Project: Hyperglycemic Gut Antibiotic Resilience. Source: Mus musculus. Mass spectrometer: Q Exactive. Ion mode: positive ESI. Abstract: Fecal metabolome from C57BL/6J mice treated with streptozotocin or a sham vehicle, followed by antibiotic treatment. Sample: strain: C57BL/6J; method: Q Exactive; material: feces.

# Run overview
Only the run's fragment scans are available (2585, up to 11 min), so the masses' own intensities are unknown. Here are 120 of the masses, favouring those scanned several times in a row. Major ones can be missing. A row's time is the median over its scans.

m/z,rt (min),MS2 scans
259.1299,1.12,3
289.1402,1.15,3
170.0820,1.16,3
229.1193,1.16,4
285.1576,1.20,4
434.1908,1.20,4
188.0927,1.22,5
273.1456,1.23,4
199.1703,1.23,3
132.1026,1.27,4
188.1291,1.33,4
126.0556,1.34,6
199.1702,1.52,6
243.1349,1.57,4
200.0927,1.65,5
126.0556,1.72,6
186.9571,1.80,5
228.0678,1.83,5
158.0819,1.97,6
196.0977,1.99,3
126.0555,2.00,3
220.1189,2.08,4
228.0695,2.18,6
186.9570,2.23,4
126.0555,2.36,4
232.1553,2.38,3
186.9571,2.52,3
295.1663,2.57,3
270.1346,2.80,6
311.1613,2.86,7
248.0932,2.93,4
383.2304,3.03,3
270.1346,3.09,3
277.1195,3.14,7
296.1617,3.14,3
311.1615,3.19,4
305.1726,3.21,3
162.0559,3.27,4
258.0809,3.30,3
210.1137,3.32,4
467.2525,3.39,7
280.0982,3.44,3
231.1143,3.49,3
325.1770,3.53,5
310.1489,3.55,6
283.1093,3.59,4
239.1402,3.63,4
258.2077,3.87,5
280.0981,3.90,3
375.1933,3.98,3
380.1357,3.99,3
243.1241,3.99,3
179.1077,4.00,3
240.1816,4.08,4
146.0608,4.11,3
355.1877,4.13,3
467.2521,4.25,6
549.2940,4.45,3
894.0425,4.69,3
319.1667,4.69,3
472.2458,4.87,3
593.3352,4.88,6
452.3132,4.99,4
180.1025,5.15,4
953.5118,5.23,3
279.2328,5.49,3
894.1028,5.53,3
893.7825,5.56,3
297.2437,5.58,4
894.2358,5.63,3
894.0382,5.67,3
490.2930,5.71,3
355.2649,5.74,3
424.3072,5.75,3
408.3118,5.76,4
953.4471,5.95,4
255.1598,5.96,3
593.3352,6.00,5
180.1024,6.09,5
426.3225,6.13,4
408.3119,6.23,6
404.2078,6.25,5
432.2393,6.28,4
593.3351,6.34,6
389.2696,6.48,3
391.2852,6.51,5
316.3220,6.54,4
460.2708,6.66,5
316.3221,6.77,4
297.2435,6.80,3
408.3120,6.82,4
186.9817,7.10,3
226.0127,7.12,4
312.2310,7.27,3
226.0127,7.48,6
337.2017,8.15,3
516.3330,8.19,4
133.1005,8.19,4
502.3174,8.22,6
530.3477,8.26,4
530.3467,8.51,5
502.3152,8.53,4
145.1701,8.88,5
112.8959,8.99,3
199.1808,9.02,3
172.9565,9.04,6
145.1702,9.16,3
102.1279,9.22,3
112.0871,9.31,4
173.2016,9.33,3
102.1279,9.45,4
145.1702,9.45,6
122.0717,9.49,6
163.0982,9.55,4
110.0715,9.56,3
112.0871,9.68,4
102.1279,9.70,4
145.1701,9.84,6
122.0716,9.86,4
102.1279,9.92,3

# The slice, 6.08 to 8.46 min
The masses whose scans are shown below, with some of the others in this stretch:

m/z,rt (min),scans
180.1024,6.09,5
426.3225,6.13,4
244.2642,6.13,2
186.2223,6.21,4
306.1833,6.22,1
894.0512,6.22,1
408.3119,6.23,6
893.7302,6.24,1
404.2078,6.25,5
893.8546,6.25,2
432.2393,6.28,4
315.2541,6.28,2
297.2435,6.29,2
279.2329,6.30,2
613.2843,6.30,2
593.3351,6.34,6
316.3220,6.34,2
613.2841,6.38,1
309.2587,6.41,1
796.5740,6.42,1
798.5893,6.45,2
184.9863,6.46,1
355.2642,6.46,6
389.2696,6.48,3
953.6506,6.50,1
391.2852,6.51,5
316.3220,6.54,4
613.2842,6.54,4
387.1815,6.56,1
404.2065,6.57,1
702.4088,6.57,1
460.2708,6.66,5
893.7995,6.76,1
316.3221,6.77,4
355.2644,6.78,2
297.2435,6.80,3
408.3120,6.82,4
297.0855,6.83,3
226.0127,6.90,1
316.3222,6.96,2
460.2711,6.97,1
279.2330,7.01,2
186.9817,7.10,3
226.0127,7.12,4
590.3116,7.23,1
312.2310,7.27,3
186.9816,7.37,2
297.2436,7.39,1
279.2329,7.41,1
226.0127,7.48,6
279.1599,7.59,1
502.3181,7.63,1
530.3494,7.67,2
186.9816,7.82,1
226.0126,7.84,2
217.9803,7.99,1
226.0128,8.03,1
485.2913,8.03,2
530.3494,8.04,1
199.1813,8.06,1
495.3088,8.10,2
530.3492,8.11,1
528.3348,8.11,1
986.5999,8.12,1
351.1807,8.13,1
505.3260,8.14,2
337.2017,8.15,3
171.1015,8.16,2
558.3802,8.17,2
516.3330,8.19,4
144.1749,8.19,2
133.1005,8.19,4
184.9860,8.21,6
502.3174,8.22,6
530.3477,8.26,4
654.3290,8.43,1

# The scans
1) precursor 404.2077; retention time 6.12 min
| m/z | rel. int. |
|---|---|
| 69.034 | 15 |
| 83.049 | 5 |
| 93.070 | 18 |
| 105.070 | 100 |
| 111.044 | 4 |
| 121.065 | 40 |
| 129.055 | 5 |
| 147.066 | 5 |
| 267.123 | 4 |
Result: Ion C22H30NO6+, likely [M+NH4]+ of C22H26O6; structure open. Estimated probability 0.98.
Candidates for C22H26O6 [M+NH4]+, with the chance of each:
  Cc1ccc(C2OC3COC(c4ccc(C)cc4)OC3C(C(O)CO)O2)cc1, p=47%
  Cc1ccc(C2OCC(C(O)C(O)C3COC(c4ccc(C)cc4)O3)O2)cc1, p=9%
  Cc1ccccc1C1OC2COC(c3ccccc3C)OC2C(C(O)CO)O1, p=4%
  Cc1ccc(C2OCC(C3OC(c4ccc(C)cc4)OC3C(O)CO)O2)cc1, p=3%
  something else, p=37%

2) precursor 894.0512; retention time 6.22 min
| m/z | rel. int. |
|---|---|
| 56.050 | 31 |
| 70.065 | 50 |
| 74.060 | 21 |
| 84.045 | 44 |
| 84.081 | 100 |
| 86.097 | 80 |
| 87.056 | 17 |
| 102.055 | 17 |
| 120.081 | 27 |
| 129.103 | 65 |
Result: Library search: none. No confident formula. By mass alone: 86.097 C5H12N+, 84.081 C5H10N+, 84.045 C4H6NO+, 70.065 C4H8N+, 56.050 C3H6N+.

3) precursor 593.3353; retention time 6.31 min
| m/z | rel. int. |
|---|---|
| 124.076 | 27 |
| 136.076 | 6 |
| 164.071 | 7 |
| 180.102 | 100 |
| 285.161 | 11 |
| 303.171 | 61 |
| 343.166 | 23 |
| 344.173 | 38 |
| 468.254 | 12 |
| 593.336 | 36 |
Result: Likely Urobilinogen, CCC1=C(C)C(Cc2[nH]c(Cc3[nH]c(CC4NC(=O)C(C)=C4CC)c(C)c3CCC(=O)O)c(CCC(=O)O)c2C)NC1=O (C33H44N4O6, [M+H]+). Estimated probability 0.70. Likely class: Tetrapyrroles and derivatives.
Candidates for C33H44N4O6 [M+H]+, with the chance of each:
  Urobilinogen, CCC1=C(C)C(Cc2[nH]c(Cc3[nH]c(CC4NC(=O)C(C)=C4CC)c(C)c3CCC(=O)O)c(CCC(=O)O)c2C)NC1=O, p=70%
  CCC1=C(C)C(Cc2[nH]c(Cc3[nH]c(CC4NC(=O)C(CC)=C4C)c(C)c3CCC(=O)O)c(CCC(=O)O)c2C)NC1=O, p=6%
  something else, p=24%

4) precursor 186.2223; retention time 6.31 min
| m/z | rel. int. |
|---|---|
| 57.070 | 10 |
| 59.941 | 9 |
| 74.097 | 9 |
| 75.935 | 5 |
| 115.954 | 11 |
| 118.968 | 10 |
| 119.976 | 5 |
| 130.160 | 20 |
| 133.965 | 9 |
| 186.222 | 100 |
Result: Composition C12H28N+; not identified further.

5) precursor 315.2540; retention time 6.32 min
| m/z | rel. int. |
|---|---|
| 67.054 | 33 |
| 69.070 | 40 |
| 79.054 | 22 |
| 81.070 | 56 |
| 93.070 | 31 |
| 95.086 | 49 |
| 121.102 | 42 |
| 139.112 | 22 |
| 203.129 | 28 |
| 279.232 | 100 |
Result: A weak lead: FA 18:1;O2, C18H34O4, [M+H]+. Estimated probability 0.55.

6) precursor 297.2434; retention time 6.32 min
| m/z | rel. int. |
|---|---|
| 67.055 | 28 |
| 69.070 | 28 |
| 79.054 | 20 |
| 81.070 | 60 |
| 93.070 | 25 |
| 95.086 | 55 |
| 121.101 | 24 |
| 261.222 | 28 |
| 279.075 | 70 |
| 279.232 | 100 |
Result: Comes out with scan 5, and the two masses fit one molecule, C18H34O4, as [M+H]+ there and [M+H-H2O]+ here. A weak lead: FA 18:1;O2, C18H34O4, [M+H-H2O]+. Estimated probability 0.53.

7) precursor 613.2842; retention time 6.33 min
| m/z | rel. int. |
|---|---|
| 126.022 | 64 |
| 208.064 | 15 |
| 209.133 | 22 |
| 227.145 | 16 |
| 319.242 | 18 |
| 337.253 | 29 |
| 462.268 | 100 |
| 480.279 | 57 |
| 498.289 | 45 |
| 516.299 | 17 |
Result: Tentatively 3-Sulfocholyltaurine, CC(CCC(=O)NCCS(=O)(=O)O)C1CCC2C3C(O)CC4CC(OS(=O)(=O)O)CCC4(C)C3CC(O)C12C or a related isomer (C26H45NO10S2, [M+NH4]+). Estimated probability 0.52. Likely class: Steroids and steroid derivatives.
Candidates for C26H45NO10S2 [M+NH4]+, with the chance of each:
  3-Sulfocholyltaurine, CC(CCC(=O)NCCS(=O)(=O)O)C1CCC2C3C(O)CC4CC(OS(=O)(=O)O)CCC4(C)C3CC(O)C12C, p=26%
  CC(CCC(=O)NCCS(=O)(=O)O)C1CCC2C3C(OS(=O)(=O)O)CC4CC(O)CCC4(C)C3CC(O)C12C, p=16%
  something else, p=58%

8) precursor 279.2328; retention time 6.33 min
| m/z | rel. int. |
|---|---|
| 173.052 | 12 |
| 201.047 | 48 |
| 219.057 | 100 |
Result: Composition C18H31O2+; not identified further. A better scan would help confirm this.

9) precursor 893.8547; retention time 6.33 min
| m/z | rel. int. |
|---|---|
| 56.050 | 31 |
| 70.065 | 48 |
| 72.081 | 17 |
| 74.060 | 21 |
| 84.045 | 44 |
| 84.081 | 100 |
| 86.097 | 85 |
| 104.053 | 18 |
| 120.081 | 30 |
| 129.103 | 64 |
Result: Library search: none. No confident formula. By mass alone: 86.097 C5H12N+, 84.081 C5H10N+, 84.045 C4H6NO+, 70.065 C4H8N+, 56.050 C3H6N+.

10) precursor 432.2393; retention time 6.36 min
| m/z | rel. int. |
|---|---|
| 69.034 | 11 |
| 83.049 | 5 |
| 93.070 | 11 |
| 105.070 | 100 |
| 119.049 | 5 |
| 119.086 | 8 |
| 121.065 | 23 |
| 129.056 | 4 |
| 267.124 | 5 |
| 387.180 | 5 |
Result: Best ion formula, uncertain: C24H34NO6+. Estimated probability 0.85.

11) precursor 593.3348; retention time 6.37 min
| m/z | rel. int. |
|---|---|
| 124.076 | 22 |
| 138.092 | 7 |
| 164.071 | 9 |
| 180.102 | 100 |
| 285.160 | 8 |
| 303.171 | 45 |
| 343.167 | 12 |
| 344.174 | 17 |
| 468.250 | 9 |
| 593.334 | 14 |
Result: Likely Urobilinogen, CCC1=C(C)C(Cc2[nH]c(Cc3[nH]c(CC4NC(=O)C(C)=C4CC)c(C)c3CCC(=O)O)c(CCC(=O)O)c2C)NC1=O (C33H44N4O6, [M+H]+). Estimated probability 0.71. Likely class: Tetrapyrroles and derivatives.
Candidates for C33H44N4O6 [M+H]+, with the chance of each:
  Urobilinogen, CCC1=C(C)C(Cc2[nH]c(Cc3[nH]c(CC4NC(=O)C(C)=C4CC)c(C)c3CCC(=O)O)c(CCC(=O)O)c2C)NC1=O, p=71%
  CCC1=C(C)C(Cc2[nH]c(Cc3[nH]c(CC4NC(=O)C(CC)=C4C)c(C)c3CCC(=O)O)c(CCC(=O)O)c2C)NC1=O, p=6%
  something else, p=23%

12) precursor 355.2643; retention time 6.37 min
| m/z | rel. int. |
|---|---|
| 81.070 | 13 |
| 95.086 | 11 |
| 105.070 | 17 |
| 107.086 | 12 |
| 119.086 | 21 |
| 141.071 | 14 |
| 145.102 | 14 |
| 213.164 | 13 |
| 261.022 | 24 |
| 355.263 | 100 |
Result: Composition C24H35O2+; not identified further. Estimated probability 0.97. Likely class: Steroids and steroid derivatives. Possibly formed in the source.

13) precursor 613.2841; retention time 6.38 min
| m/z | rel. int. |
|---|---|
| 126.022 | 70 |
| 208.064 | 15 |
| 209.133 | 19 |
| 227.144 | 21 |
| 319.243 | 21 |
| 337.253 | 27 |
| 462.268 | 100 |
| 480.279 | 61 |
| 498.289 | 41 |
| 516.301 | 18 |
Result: Tentatively 3-Sulfocholyltaurine, CC(CCC(=O)NCCS(=O)(=O)O)C1CCC2C3C(O)CC4CC(OS(=O)(=O)O)CCC4(C)C3CC(O)C12C or a related isomer (C26H45NO10S2, [M+NH4]+). Estimated probability 0.52. Likely class: Steroids and steroid derivatives.
Candidates for C26H45NO10S2 [M+NH4]+, with the chance of each:
  3-Sulfocholyltaurine, CC(CCC(=O)NCCS(=O)(=O)O)C1CCC2C3C(O)CC4CC(OS(=O)(=O)O)CCC4(C)C3CC(O)C12C, p=26%
  CC(CCC(=O)NCCS(=O)(=O)O)C1CCC2C3C(OS(=O)(=O)O)CC4CC(O)CCC4(C)C3CC(O)C12C, p=16%
  something else, p=58%

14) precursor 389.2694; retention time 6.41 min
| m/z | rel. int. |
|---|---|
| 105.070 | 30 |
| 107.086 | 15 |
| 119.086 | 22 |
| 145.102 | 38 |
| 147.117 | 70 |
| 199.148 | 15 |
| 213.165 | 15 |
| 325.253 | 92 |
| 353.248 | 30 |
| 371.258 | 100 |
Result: Composition C24H37O4+; not identified further. Estimated probability 1.00. Likely class: Steroids and steroid derivatives.

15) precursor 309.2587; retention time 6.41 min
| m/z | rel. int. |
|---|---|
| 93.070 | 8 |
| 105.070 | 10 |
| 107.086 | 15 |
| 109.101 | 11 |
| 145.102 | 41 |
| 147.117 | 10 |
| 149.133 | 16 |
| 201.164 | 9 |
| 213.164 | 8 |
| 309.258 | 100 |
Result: Composition C23H33+; not identified further. Possibly formed in the source. Estimated probability 0.95.

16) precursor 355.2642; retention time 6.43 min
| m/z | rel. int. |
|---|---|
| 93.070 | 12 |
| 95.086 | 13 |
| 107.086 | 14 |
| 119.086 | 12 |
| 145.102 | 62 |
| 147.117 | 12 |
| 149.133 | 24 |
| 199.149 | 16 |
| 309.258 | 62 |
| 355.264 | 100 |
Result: Composition C24H35O2+; not identified further. Estimated probability 1.00. Likely class: Steroids and steroid derivatives. Possibly formed in the source.

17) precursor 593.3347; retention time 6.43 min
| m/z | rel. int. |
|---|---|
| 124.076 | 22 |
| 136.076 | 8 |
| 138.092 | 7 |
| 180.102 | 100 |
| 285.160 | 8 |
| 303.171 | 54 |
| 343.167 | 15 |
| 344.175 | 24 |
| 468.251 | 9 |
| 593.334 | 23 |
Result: Likely Urobilinogen, CCC1=C(C)C(Cc2[nH]c(Cc3[nH]c(CC4NC(=O)C(C)=C4CC)c(C)c3CCC(=O)O)c(CCC(=O)O)c2C)NC1=O (C33H44N4O6, [M+H]+). Estimated probability 0.70. Likely class: Tetrapyrroles and derivatives.
Candidates for C33H44N4O6 [M+H]+, with the chance of each:
  Urobilinogen, CCC1=C(C)C(Cc2[nH]c(Cc3[nH]c(CC4NC(=O)C(C)=C4CC)c(C)c3CCC(=O)O)c(CCC(=O)O)c2C)NC1=O, p=70%
  CCC1=C(C)C(Cc2[nH]c(Cc3[nH]c(CC4NC(=O)C(CC)=C4C)c(C)c3CCC(=O)O)c(CCC(=O)O)c2C)NC1=O, p=6%
  something else, p=24%

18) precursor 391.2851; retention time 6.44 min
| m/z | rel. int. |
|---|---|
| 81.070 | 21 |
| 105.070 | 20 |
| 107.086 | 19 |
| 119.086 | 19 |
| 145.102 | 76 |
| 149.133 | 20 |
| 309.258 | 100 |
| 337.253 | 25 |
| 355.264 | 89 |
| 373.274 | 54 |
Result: [M+H]+, C24H38O4, CC(CCC(=O)O)C1CCC2C3CCC4CC(O)CCC4(C)C3CC(=O)C12C, 12-Ketolithocholic acid [level 2]. Compound class: Steroids and steroid derivatives.

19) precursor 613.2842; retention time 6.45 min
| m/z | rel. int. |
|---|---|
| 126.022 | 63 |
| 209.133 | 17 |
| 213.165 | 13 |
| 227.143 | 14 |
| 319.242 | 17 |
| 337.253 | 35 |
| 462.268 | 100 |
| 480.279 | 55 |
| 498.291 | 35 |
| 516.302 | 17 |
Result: Tentatively 3-Sulfocholyltaurine, CC(CCC(=O)NCCS(=O)(=O)O)C1CCC2C3C(O)CC4CC(OS(=O)(=O)O)CCC4(C)C3CC(O)C12C or a related isomer (C26H45NO10S2, [M+NH4]+). Estimated probability 0.52. Likely class: Steroids and steroid derivatives.
Candidates for C26H45NO10S2 [M+NH4]+, with the chance of each:
  3-Sulfocholyltaurine, CC(CCC(=O)NCCS(=O)(=O)O)C1CCC2C3C(O)CC4CC(OS(=O)(=O)O)CCC4(C)C3CC(O)C12C, p=26%
  CC(CCC(=O)NCCS(=O)(=O)O)C1CCC2C3C(OS(=O)(=O)O)CC4CC(O)CCC4(C)C3CC(O)C12C, p=16%
  something else, p=58%

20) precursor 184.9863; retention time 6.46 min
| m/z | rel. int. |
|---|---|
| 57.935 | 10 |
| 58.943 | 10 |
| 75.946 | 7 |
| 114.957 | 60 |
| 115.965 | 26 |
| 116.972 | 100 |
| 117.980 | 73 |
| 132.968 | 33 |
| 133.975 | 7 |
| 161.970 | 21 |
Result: Reads as inorganic or metal-containing ion. Estimated probability 0.80.

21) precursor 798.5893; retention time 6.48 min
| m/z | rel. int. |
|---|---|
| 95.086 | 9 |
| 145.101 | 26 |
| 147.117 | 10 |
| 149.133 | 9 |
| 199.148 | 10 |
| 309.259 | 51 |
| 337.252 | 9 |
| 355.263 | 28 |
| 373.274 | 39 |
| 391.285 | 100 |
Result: Appears at about the same time as scan 18, and the two masses fit one molecule, C24H38O4, as [M+H]+ there and [2M+NH4]+ here. [2M+NH4]+ of C24H38O4; probably 12-Ketolithocholic acid, CC(CCC(=O)O)C1CCC2C3CCC4CC(O)CCC4(C)C3CC(=O)C12C or a near isomer. Estimated probability 0.78. Likely class: Steroids and steroid derivatives. This ion alone may not settle the call.

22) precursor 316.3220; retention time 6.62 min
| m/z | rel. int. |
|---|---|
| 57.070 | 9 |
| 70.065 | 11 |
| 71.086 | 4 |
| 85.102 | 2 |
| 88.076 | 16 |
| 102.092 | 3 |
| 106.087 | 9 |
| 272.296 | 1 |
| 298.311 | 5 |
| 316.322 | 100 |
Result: Composition C19H42NO2+; not identified further. Estimated probability 1.00.

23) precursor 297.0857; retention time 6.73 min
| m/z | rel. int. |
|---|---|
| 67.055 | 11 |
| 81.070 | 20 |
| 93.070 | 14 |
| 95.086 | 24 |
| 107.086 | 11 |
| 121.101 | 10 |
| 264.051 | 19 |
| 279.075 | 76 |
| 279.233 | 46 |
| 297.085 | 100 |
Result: Tentatively Flunixin, Cc1c(Nc2ncccc2C(=O)O)cccc1C(F)(F)F (C14H11F3N2O2, [M+H]+). Estimated probability 0.59. Likely class: Benzene and substituted derivatives.
Candidates for C14H11F3N2O2 [M+H]+, with the chance of each:
  Flunixin, Cc1c(Nc2ncccc2C(=O)O)cccc1C(F)(F)F, p=59%
  Cc1ccc(C(F)(F)F)cc1Nc1ncccc1C(=O)O, p=4%
  something else, p=37%

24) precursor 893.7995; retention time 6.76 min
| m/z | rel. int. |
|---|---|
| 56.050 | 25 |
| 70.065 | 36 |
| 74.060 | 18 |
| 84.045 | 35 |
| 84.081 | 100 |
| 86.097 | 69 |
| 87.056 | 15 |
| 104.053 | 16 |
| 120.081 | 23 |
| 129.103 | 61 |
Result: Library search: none. No confident formula. By mass alone: 86.097 C5H12N+, 84.081 C5H10N+, 84.045 C4H6NO+, 70.065 C4H8N+, 56.050 C3H6N+.

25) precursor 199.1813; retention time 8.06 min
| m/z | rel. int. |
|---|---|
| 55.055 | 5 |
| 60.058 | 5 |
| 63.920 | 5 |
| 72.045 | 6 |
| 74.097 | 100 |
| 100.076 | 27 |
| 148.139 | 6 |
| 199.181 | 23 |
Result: Ion C11H23N2O+, likely [M+H]+ of C11H22N2O; structure open. Estimated probability 0.95. Likely class: Organic carbonic acids and derivatives.
Candidates for C11H22N2O [M+H]+, with the chance of each:
  3-cyclohexyl-1,1-diethylurea, CCN(CC)C(=O)NC1CCCCC1, p=20%
  something else, p=80%

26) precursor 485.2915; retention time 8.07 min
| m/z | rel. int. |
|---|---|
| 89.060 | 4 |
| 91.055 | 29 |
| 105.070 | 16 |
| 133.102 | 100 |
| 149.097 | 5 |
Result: Level 3: C29H40O6 | [M+H]+ | CCCc1ccc(C2OC(C(O)CO)C3OC(c4ccc(CCC)cc4)OC(CCC)C3O2)cc1 or isomer. (Benzenoids > Benzene and substituted derivatives)

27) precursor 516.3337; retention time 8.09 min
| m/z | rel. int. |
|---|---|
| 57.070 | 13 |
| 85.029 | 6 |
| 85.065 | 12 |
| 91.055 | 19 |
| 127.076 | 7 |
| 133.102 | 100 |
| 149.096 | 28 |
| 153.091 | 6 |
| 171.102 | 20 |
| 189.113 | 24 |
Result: Ion C30H46NO6+, likely [M+NH4]+ of C30H42O6; structure open. Estimated probability 0.75.

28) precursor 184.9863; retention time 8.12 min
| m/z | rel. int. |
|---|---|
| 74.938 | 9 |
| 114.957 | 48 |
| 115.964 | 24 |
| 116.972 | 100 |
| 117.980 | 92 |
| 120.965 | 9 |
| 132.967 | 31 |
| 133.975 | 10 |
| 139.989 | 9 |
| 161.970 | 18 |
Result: Reads as inorganic or metal-containing ion. Estimated probability 0.80.

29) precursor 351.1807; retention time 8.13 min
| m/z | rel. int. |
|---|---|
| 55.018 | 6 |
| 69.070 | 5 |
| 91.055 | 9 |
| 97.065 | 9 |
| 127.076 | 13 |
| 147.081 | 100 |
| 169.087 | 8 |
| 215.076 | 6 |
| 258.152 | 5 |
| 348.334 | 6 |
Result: Composition C19H27O6+; not identified further. Estimated probability 0.99.

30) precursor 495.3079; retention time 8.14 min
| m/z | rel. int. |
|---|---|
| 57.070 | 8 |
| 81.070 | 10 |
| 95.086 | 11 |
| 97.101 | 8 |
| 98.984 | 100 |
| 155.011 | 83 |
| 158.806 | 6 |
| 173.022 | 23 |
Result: Ion C24H48O8P+, likely [M+H]+ of C24H47O8P; structure open. Estimated probability 0.97. Likely class: Glycerophospholipids.

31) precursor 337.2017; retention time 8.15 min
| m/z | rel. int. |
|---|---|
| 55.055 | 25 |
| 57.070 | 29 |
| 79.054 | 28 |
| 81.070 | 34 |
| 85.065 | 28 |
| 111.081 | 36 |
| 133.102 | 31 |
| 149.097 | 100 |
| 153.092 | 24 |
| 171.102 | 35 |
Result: Ion C19H29O5+, likely [M+H]+ of C19H28O5; structure open. Estimated probability 0.93.

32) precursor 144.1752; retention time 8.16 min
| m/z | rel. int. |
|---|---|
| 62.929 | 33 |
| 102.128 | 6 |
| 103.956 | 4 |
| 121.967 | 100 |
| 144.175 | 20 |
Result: Best ion formula, uncertain: C9H22N+. Some main peaks are unassigned, so the spectrum may be mixed.

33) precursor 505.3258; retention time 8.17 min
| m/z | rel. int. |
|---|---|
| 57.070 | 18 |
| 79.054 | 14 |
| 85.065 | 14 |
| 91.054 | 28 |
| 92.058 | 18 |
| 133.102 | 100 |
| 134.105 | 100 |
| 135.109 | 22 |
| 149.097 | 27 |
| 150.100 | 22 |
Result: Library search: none. No confident formula. By mass alone: 149.097 C10H13O+, 133.102 C10H13+, 91.054 C7H7+, 79.054 C6H7+, 57.070 C4H9+.

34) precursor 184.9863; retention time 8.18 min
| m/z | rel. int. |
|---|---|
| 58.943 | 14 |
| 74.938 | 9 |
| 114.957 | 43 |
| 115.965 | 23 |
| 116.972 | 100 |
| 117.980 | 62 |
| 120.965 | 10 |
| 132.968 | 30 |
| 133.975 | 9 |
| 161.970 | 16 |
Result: Reads as inorganic or metal-containing ion. Estimated probability 0.80.

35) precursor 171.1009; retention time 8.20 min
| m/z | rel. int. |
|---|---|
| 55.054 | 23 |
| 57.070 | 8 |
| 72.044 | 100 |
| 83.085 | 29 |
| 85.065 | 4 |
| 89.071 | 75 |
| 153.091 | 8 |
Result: Composition C9H15O3+; not identified further. Some main peaks are unassigned, so the spectrum may be mixed.

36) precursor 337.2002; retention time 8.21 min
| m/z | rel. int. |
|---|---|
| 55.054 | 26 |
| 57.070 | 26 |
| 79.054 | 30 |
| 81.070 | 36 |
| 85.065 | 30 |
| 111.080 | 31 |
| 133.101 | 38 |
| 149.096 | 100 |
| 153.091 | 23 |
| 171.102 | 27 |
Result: Ion C19H29O5+, likely [M+H]+ of C19H28O5; structure open. A better scan would help confirm this. Estimated probability 0.79.

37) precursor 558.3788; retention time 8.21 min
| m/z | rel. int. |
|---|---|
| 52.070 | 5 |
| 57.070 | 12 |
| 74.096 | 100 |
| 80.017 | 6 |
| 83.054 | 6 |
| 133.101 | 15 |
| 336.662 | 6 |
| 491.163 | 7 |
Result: Best ion formula, uncertain: C33H52NO6+. A better scan would help confirm this. Estimated probability 0.73.

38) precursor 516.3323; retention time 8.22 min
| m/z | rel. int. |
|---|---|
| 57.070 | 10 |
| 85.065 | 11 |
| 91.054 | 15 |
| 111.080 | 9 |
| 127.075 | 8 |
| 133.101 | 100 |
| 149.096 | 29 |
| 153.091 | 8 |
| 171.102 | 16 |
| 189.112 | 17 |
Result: Ion C30H46NO6+, likely [M+NH4]+ of C30H42O6; structure open. Estimated probability 0.75.

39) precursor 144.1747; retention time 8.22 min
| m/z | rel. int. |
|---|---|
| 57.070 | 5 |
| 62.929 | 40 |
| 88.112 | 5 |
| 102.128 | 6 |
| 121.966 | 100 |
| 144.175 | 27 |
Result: Best ion formula, uncertain: C9H22N+. Some main peaks are unassigned, so the spectrum may be mixed.

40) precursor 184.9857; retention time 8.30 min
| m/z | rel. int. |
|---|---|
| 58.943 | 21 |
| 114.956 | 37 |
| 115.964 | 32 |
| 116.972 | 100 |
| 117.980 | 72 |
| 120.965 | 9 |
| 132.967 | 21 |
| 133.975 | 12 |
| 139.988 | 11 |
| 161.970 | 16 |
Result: Reads as inorganic or metal-containing ion. Estimated probability 0.80.

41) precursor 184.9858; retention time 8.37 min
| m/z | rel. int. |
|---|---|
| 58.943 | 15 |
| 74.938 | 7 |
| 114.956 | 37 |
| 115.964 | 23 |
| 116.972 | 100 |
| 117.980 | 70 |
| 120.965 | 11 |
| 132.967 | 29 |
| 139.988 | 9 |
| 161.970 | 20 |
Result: Reads as inorganic or metal-containing ion. Estimated probability 0.80.

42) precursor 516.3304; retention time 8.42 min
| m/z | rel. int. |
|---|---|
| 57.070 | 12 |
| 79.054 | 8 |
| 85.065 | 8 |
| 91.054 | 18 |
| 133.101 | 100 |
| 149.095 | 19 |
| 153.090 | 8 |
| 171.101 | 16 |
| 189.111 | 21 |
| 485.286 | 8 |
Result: Best ion formula, uncertain: C30H46NO6+. A better scan would help confirm this. Estimated probability 0.67.

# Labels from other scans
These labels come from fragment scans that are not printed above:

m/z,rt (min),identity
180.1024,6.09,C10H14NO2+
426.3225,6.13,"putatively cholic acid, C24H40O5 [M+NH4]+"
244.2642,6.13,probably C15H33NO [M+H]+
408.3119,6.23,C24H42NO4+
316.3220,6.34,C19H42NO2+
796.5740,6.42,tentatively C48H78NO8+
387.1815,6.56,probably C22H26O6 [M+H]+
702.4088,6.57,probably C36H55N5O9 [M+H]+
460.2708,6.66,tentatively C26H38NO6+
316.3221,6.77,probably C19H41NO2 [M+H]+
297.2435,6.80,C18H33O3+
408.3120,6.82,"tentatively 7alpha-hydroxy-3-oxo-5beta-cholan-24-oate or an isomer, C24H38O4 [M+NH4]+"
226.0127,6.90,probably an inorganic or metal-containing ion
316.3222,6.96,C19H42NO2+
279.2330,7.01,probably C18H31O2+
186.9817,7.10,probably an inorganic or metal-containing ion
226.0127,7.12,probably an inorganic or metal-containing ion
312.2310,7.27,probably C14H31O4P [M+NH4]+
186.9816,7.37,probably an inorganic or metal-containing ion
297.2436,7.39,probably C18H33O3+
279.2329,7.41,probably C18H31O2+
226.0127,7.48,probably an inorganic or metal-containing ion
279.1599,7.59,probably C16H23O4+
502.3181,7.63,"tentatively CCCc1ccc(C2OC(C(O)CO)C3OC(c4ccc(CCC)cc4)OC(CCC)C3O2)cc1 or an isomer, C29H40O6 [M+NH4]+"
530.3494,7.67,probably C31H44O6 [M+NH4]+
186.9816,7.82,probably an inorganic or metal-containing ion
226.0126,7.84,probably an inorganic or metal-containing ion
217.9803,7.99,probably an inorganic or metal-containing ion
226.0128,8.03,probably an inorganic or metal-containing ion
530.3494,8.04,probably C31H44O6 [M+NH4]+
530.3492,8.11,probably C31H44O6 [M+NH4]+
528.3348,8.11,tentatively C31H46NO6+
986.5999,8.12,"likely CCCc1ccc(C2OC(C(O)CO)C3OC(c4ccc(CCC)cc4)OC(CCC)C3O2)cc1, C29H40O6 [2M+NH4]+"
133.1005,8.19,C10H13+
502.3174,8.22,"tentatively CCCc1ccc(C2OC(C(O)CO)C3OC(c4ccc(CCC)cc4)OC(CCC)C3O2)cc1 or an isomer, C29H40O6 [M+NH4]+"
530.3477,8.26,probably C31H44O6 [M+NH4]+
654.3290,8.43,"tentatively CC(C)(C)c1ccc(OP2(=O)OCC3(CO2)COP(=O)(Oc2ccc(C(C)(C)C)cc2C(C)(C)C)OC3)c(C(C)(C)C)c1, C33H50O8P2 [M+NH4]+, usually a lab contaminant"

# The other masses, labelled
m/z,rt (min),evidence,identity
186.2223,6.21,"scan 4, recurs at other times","probably C12H28N+ (perhaps background, or a peak's tail)"
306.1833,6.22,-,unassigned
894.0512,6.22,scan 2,unassigned
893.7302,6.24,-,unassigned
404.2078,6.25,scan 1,probably C22H26O6 [M+NH4]+
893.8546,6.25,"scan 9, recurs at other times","unassigned (perhaps background, or a peak's tail)"
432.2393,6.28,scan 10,tentatively C24H34NO6+
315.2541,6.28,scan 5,"tentatively FA 18:1;O2, C18H34O4 [M+H]+"
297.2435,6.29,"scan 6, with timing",probably [M+H-H2O]+ of the molecule that gives 315.2541 (tentatively FA 18:1;O2)
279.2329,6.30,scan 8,probably C18H31O2+
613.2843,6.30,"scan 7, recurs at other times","tentatively 3-Sulfocholyltaurine or an isomer, C26H45NO10S2 [M+NH4]+ (perhaps background, or a peak's tail)"
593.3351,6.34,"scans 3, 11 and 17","likely Urobilinogen, C33H44N4O6 [M+H]+"
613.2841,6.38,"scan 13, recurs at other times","tentatively 3-Sulfocholyltaurine or an isomer, C26H45NO10S2 [M+NH4]+ (perhaps background, or a peak's tail)"
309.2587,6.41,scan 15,C23H33+
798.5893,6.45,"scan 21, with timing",probably [2M+NH4]+ of the molecule that gives 391.2852 (putatively 12-Ketolithocholic acid)
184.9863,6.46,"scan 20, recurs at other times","probably an inorganic or metal-containing ion (perhaps background, or a peak's tail)"
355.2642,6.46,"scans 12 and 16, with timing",probably [M+H-2H2O]+ of the molecule that gives 391.2852 (putatively 12-Ketolithocholic acid)
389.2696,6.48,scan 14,C24H37O4+
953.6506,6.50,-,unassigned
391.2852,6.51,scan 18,"putatively 12-Ketolithocholic acid, C24H38O4 [M+H]+"
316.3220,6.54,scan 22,C19H42NO2+
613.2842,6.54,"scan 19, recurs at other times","tentatively 3-Sulfocholyltaurine or an isomer, C26H45NO10S2 [M+NH4]+ (perhaps background, or a peak's tail)"
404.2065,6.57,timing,probably [M+NH4]+ of the molecule that gives 387.1815 (C22H26O6)
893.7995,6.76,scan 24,unassigned
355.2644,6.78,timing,probably [M+H-2H2O]+ of the molecule that gives 408.3120 (tentatively 7alpha-hydroxy-3-oxo-5beta-cholan-24-oate or an isomer)
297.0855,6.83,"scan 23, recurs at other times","tentatively Flunixin, C14H11F3N2O2 [M+H]+ (perhaps background, or a peak's tail)"
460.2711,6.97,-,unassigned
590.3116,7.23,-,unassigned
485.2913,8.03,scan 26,"tentatively CCCc1ccc(C2OC(C(O)CO)C3OC(c4ccc(CCC)cc4)OC(CCC)C3O2)cc1 or an isomer, C29H40O6 [M+H]+"
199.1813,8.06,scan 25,probably C11H22N2O [M+H]+
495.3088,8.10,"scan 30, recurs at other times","probably C24H47O8P [M+H]+ (perhaps background, or a peak's tail)"
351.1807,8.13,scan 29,C19H27O6+
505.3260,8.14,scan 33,unassigned
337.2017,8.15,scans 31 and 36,probably C19H28O5 [M+H]+
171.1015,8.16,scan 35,probably C9H15O3+ (the spectrum may be mixed)
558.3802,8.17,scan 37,tentatively C33H52NO6+
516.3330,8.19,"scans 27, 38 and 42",probably C30H42O6 [M+NH4]+
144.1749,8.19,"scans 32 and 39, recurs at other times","tentatively C9H22N+ (the spectrum may be mixed) (perhaps background, or a peak's tail)"
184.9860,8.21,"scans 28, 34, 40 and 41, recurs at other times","probably an inorganic or metal-containing ion (perhaps background, or a peak's tail)"

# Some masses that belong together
- At 6.28 min, 2 masses probably come from one molecule, tentatively FA 18:1;O2 (C18H34O4): 315.2541 [M+H]+ and 297.2435 [M+H-H2O]+.
- At 6.51 min, 3 masses probably come from one molecule, putatively 12-Ketolithocholic acid (C24H38O4): 391.2852 [M+H]+, 355.2642 [M+H-2H2O]+ and 798.5893 [2M+NH4]+.
- At 6.56 min, 2 masses probably come from one molecule, C22H26O6: 387.1815 [M+H]+ and 404.2065 [M+NH4]+.
- At 6.82 min, 2 masses probably come from one molecule, tentatively 7alpha-hydroxy-3-oxo-5beta-cholan-24-oate or an isomer (C24H38O4): 408.3120 [M+NH4]+ and 355.2644 [M+H-2H2O]+.